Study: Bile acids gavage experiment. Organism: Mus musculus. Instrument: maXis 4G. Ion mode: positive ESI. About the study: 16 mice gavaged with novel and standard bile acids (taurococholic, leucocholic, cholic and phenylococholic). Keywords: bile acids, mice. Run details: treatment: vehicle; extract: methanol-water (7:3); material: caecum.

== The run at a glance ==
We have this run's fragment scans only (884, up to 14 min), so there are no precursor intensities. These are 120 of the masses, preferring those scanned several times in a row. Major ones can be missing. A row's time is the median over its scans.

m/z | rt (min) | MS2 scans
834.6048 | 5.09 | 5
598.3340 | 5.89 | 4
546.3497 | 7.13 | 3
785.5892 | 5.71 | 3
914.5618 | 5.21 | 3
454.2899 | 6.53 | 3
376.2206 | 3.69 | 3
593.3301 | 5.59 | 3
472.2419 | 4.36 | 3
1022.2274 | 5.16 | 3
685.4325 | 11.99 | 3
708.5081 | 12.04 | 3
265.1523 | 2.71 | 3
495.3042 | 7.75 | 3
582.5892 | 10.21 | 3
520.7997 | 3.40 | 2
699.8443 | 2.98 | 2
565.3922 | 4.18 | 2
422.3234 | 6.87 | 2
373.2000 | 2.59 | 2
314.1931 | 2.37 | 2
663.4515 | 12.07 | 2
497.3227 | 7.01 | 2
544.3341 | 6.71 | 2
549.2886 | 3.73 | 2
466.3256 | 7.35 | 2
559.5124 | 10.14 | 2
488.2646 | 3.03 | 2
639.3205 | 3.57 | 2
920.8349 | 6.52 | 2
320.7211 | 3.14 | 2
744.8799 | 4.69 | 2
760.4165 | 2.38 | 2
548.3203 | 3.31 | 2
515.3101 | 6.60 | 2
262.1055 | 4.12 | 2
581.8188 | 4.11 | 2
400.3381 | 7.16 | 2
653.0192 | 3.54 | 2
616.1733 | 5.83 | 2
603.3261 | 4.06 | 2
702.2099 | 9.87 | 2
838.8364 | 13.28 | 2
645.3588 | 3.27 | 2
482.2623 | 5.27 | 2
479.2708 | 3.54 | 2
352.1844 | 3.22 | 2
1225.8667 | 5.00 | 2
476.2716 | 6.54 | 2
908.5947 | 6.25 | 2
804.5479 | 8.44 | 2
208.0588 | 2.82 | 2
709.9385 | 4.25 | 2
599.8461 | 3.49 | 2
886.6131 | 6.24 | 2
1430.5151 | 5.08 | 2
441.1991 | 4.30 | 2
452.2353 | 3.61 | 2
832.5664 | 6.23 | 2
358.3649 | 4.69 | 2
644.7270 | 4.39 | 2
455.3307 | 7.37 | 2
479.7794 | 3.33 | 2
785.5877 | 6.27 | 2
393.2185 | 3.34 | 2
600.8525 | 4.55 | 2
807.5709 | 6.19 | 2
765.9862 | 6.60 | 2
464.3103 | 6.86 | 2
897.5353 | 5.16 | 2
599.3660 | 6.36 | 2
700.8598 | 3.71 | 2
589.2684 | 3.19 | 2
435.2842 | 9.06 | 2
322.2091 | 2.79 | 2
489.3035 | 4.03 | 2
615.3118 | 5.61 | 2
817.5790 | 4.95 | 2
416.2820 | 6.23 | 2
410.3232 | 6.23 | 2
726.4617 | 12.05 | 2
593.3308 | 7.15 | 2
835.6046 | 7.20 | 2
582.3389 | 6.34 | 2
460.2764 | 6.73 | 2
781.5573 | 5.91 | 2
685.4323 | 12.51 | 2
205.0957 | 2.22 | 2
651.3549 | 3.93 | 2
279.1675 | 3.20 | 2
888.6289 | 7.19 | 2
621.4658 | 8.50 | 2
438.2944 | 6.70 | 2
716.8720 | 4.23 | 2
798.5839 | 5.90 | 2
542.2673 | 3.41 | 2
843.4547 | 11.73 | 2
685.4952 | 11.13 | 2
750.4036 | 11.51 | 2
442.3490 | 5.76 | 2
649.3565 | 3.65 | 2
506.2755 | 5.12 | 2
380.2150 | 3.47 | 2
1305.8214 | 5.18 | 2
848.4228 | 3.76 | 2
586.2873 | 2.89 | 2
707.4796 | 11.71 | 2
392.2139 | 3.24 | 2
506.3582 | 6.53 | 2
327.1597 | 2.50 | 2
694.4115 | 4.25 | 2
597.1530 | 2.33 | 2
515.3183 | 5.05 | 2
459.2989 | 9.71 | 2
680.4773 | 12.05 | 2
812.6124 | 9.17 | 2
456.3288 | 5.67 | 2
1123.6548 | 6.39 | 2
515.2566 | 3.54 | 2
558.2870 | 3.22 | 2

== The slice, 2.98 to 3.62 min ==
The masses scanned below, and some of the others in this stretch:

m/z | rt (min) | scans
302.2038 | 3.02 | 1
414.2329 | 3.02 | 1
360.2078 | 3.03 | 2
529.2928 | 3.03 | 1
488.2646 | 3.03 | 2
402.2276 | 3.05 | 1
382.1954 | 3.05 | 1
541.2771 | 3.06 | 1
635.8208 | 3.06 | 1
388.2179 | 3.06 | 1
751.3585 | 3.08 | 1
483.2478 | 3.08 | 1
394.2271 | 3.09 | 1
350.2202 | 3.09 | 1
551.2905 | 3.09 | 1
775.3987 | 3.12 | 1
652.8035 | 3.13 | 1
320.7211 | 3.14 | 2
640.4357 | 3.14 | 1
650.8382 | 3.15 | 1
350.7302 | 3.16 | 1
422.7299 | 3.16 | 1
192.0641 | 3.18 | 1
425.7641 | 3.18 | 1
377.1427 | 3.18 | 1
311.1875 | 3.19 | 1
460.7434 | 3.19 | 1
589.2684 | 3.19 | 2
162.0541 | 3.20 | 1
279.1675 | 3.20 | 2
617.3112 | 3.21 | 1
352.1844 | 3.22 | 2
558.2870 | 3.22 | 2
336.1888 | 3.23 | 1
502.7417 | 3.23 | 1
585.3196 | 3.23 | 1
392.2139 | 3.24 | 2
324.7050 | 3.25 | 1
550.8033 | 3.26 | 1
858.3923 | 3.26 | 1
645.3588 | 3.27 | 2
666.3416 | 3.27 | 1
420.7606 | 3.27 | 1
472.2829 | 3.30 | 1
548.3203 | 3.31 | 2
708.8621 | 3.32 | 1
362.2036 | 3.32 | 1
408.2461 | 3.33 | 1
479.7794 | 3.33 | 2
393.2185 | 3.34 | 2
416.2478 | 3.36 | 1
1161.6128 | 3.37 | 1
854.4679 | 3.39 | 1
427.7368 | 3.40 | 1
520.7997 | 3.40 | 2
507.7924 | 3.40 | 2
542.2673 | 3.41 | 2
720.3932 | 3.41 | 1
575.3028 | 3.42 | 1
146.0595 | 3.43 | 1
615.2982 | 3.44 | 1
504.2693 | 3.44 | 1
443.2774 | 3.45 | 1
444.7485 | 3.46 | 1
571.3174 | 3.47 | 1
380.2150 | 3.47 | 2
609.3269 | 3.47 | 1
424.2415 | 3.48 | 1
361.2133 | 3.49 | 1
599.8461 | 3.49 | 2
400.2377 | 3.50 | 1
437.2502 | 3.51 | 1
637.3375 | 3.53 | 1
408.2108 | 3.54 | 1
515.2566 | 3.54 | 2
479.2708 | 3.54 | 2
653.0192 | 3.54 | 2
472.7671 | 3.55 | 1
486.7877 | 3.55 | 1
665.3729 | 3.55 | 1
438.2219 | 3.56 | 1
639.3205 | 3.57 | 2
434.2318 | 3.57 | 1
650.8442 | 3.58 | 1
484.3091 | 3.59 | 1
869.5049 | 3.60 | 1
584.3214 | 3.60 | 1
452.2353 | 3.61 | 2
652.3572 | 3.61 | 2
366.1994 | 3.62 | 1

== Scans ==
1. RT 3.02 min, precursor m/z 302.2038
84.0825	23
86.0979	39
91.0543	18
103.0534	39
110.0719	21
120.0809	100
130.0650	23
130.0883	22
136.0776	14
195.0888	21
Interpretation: Fragments with one fitting formula: 91.0543 C7H7+.

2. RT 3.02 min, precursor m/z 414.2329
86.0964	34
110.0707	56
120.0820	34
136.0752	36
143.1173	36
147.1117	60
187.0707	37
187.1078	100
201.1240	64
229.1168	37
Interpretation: Fragments with one fitting formula: 110.0707 C5H8N3+, 86.0964 C5H12N+.

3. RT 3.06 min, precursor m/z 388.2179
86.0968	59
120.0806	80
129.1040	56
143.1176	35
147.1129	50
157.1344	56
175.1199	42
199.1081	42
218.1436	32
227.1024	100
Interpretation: Fragments with one fitting formula: 157.1344 C8H17N2O+, 147.1129 C6H15N2O2+, 120.0806 C8H10N+, 86.0968 C5H12N+.

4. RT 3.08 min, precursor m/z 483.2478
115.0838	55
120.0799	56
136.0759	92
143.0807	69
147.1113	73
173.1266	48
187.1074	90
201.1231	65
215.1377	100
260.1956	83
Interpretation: No confident match or formula.

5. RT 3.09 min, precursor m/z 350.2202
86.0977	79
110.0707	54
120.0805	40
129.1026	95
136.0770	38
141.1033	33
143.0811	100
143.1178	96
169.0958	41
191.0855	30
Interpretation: Fragments with one fitting formula: 143.0811 C6H11N2O2+, 141.1033 C7H13N2O+, 129.1026 C6H13N2O+, 120.0805 C8H10N+, 110.0707 C5H8N3+.

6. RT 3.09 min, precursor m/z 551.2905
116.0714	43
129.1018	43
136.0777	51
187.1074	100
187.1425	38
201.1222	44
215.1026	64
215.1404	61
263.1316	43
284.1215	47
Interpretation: Fragments with one fitting formula: 116.0714 C5H10NO2+.

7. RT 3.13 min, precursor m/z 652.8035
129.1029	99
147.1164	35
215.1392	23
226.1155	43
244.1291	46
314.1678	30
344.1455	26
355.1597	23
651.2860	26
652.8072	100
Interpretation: Fragments with one fitting formula: 147.1164 C11H15+, 129.1029 C6H13N2O+.

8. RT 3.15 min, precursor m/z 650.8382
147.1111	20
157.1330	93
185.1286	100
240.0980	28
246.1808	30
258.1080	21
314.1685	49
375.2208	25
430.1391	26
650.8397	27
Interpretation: Unknown.

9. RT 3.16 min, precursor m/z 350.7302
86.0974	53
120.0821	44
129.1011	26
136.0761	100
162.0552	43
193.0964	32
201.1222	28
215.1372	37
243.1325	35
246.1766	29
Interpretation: Fragments with one fitting formula: 136.0761 C8H10NO+, 86.0974 C5H12N+.

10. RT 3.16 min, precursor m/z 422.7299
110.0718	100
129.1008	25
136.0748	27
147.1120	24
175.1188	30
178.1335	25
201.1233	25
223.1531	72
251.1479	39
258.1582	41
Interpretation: Unassigned.

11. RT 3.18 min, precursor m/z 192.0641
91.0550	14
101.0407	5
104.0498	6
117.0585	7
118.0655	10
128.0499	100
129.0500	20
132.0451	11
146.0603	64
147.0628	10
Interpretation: [M+H]+ of (2-oxo-2,3-dihydro-1H-indol-3-yl)acetic acid (C10H9NO3); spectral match. O=C(O)CC1C(=O)Nc2ccccc21 The isomer 2-oxo-1,2,3,4-tetrahydroquinoline-4-carboxylic acid (O=C1CC(C(=O)O)c2ccccc2N1) fits about as well.
Peak assignments:
- 146.0603 = C9H8NO+
- 132.0451 = C8H6NO+
- 128.0499 = C9H6N+
- 118.0655 = C8H8N+
- 104.0498 = C7H6N+
- 91.0550 = C7H7+

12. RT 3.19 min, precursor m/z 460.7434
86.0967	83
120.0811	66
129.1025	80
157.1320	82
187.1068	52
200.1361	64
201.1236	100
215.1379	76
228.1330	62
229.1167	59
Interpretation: Fragments with one fitting formula: 120.0811 C8H10N+, 86.0967 C5H12N+.

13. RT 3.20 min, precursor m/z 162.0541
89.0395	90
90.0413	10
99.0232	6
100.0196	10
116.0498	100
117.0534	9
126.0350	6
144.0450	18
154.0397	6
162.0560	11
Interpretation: Ion formula C9H8NO2+; adduct and structure open.
Peak assignments:
- 162.0560 = precursor
- 144.0450 = C9H6NO+
- 116.0498 = C8H6N+
- 89.0395 = C7H5+

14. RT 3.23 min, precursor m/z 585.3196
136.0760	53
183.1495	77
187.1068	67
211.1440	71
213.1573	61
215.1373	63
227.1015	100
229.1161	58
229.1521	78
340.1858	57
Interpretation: Tentative composition C26H45N6O9+.
Peak assignments:
- 229.1161 = C8H15N5O3+•
- 211.1440 = C11H19N2O2+
- 183.1495 = C10H19N2O+
- 136.0760 = C8H10NO+

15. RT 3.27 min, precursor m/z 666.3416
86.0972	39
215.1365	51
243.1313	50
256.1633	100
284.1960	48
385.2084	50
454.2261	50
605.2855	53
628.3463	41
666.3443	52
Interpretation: Fragments with one fitting formula: 86.0972 C5H12N+.

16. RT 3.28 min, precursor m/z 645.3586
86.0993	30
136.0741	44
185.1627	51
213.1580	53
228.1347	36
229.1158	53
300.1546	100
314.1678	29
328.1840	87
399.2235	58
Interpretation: Unassigned.

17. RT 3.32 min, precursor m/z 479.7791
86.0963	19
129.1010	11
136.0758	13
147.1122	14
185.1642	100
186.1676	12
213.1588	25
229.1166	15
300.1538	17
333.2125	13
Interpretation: Fragments with one fitting formula: 147.1122 C6H15N2O2+, 86.0963 C5H12N+.

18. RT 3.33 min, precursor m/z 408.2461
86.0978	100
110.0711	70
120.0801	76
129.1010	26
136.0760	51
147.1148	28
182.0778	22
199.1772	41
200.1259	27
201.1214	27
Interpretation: Tentative composition C21H34N3O5+.

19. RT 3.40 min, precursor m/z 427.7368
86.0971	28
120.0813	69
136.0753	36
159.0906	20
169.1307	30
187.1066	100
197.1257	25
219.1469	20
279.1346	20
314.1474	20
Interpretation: Fragments with one fitting formula: 120.0813 C8H10N+, 86.0971 C5H12N+.

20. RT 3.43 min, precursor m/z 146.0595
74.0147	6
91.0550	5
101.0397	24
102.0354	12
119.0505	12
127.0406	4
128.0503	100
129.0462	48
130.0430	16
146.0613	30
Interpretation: Ion formula C9H8NO+; adduct and structure open. This scan alone may not settle the call.
Peak assignments:
- 146.0613 = precursor
- 128.0503 = C9H6N+
- 101.0397 = C8H5+
- 91.0550 = C7H7+

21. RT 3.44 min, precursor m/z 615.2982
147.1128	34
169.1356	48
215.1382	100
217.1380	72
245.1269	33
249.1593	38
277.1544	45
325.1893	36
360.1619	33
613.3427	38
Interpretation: Fragments with one fitting formula: 147.1128 C6H15N2O2+.

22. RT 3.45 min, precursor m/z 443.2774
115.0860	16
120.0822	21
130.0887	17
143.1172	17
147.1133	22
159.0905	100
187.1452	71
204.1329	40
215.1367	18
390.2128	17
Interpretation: Fragments with one fitting formula: 147.1133 C6H15N2O2+, 115.0860 C5H11N2O+.

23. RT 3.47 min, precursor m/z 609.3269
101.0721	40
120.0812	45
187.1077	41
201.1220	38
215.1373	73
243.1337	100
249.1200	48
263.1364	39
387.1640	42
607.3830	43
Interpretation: Fragments with one fitting formula: 120.0812 C8H10N+.

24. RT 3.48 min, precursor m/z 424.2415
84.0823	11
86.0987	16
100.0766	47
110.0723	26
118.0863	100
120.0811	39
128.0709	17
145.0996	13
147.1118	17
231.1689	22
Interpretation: Tentative composition C21H34N3O6+.
Peak assignments:
- 128.0709 = C6H10NO2+
- 120.0811 = C8H10N+
- 118.0863 = C5H12NO2+
- 110.0723 = C5H8N3+
- 100.0766 = C5H10NO+

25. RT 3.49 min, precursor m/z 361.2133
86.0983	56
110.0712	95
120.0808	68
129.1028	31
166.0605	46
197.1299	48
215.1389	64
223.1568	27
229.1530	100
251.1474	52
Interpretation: Fragments with one fitting formula: 129.1028 C6H13N2O+, 120.0808 C8H10N+, 110.0712 C5H8N3+.

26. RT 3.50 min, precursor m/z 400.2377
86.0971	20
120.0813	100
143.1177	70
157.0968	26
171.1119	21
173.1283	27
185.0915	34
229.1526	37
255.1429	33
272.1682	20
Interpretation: Fragments with one fitting formula: 120.0813 C8H10N+, 86.0971 C5H12N+.

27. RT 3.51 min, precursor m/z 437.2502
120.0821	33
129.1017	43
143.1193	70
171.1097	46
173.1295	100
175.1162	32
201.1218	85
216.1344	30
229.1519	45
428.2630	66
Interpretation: Unknown.

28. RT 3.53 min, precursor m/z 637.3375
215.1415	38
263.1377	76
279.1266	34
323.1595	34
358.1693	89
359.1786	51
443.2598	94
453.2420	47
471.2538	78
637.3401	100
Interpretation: No confident match or formula.

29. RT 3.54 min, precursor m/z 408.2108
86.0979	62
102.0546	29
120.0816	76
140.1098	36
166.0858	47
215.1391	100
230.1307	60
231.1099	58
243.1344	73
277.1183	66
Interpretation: Tentative composition C20H30N3O6+.
Ranked candidates for C20H29N3O6 [M+H]+:
- Glu-Ile-Phe, CCC(C)C(NC(=O)C(N)CCC(=O)O)C(=O)NC(Cc1ccccc1)C(=O)O 0.20
- Leu-Glu-Phe, CC(C)CC(N)C(=O)NC(CCC(=O)O)C(=O)NC(Cc1ccccc1)C(=O)O 0.10
- Ile-Glu-Phe, CCC(C)C(N)C(=O)NC(CCC(=O)O)C(=O)NC(Cc1ccccc1)C(=O)O 0.08
- Glu-Leu-Phe, CC(C)CC(NC(=O)C(N)CCC(=O)O)C(=O)NC(Cc1ccccc1)C(=O)O 0.04
- none of these 0.58
Peak assignments:
- 277.1183 = C14H17N2O4+
- 243.1344 = C11H19N2O4+
- 230.1307 = C15H18O2+•
- 215.1391 = C10H19N2O3+
- 166.0858 = C9H12NO2+
- 120.0816 = C8H10N+
- 102.0546 = C4H8NO2+

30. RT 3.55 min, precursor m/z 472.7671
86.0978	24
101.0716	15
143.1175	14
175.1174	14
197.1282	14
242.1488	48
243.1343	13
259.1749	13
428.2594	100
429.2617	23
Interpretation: Fragments with one fitting formula: 101.0716 C4H9N2O+.

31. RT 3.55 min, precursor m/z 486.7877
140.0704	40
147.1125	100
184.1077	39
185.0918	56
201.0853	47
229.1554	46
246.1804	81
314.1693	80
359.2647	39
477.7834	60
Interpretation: Fragments with one fitting formula: 147.1125 C6H15N2O2+.

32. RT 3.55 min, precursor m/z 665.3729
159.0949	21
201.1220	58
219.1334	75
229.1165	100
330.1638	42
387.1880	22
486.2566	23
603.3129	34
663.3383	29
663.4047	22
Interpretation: Unassigned.

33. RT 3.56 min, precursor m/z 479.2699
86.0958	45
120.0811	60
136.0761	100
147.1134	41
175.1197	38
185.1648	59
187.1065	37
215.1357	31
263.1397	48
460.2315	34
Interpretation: Fragments with one fitting formula: 136.0761 C8H10NO+, 120.0811 C8H10N+, 86.0958 C5H12N+.

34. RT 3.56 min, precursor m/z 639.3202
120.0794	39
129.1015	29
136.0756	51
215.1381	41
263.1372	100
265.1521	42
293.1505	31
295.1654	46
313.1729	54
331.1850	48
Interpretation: Likely formula C30H46N4O11 ([M+H]+, ion C30H47N4O11+).
Ranked candidates for C30H46N4O11 [M+H]+:
- CC(C)CC(NC(=O)C(NCC(=O)C(O)C(O)C(O)CO)C(C)O)C(=O)NC(Cc1ccccc1)C(=O)N1CCCC1C(=O)O (in silico) 0.09
- CCC(C)C(NC(=O)C(NCC(=O)C(O)C(O)C(O)CO)C(C)O)C(=O)NC(Cc1ccccc1)C(=O)N1CCCC1C(=O)O (in silico) 0.09
- none of these 0.82
Peak assignments:
- 313.1729 = C10H25N4O7+
- 295.1654 = C15H23N2O4+
- 293.1505 = C15H21N2O4+
- 265.1521 = C9H21N4O5+
- 136.0756 = C8H10NO+
- 129.1015 = C6H13N2O+

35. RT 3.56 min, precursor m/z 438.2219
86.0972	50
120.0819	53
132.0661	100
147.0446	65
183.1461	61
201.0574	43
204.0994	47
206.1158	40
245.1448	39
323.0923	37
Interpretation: Fragments with one fitting formula: 132.0661 C5H10NO3+, 86.0972 C5H12N+.

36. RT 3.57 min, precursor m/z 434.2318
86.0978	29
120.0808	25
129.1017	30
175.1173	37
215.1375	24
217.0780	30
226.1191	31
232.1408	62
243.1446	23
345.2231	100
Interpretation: Fragments with one fitting formula: 120.0808 C8H10N+.

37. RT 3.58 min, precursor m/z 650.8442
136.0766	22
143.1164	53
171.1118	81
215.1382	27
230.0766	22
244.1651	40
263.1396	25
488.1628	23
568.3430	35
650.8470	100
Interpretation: Fragments with one fitting formula: 136.0766 C8H10NO+.

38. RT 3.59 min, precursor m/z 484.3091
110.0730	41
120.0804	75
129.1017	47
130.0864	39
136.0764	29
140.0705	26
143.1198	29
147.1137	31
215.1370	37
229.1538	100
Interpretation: Fragments with one fitting formula: 136.0764 C8H10NO+, 120.0804 C8H10N+.

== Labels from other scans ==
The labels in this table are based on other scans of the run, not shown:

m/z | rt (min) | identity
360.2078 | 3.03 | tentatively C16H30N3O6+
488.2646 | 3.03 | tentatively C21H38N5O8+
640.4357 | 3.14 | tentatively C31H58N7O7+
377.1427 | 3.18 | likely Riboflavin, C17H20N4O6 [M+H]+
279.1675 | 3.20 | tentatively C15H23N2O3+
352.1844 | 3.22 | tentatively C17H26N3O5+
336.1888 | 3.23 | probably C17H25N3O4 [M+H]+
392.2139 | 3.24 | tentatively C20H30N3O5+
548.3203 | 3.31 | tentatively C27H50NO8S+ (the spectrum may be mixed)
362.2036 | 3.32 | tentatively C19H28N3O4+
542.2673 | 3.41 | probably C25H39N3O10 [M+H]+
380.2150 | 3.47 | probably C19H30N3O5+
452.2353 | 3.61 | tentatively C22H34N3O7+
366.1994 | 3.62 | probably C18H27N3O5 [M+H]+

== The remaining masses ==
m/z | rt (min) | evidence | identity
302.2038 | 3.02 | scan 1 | not assigned
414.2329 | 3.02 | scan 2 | not assigned
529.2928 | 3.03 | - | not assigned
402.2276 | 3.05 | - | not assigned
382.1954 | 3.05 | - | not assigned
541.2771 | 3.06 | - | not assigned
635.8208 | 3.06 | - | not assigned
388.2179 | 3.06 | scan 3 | not assigned
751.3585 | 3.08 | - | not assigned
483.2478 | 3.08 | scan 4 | not assigned
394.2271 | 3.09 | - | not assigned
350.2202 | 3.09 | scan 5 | not assigned
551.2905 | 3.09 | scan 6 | not assigned
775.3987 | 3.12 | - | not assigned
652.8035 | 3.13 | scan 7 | not assigned
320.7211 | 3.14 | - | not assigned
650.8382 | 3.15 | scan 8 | not assigned
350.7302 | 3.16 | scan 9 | not assigned
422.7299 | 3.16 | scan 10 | not assigned
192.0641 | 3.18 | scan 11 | putatively (2-oxo-2,3-dihydro-1H-indol-3-yl)acetic acid or an isomer, C10H9NO3 [M+H]+
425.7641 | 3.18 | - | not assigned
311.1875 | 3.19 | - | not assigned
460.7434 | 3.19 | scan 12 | not assigned
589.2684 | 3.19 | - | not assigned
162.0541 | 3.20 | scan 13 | C9H8NO2+
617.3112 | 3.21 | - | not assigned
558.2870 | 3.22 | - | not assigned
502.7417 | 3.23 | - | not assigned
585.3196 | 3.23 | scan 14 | tentatively C26H45N6O9+
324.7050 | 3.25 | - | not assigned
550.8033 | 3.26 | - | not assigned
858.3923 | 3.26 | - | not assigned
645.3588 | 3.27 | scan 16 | not assigned
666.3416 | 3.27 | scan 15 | not assigned
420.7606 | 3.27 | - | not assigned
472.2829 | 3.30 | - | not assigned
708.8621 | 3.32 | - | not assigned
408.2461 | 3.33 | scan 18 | tentatively C21H34N3O5+
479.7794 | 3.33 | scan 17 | not assigned
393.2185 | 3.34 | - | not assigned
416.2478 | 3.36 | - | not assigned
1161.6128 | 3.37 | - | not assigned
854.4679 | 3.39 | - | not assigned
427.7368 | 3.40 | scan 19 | not assigned
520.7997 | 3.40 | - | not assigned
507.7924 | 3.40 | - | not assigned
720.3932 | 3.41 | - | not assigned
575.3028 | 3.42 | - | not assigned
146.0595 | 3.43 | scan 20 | probably C9H8NO+
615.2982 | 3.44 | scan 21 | not assigned
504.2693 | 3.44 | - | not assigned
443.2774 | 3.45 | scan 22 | not assigned
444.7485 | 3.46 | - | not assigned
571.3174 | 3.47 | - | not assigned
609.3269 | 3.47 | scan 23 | not assigned
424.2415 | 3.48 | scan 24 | tentatively C21H34N3O6+
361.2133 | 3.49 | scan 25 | not assigned
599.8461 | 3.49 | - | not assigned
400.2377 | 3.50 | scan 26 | not assigned
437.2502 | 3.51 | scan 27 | not assigned
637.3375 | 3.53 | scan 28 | not assigned
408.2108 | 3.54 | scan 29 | tentatively C20H30N3O6+
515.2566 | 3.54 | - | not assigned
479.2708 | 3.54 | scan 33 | not assigned
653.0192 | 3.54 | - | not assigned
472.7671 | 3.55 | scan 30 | not assigned
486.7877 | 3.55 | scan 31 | not assigned
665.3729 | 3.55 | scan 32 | not assigned
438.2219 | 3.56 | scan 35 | not assigned
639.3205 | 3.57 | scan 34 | probably C30H46N4O11 [M+H]+
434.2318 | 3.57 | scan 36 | not assigned
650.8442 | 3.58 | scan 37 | not assigned
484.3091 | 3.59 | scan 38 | not assigned
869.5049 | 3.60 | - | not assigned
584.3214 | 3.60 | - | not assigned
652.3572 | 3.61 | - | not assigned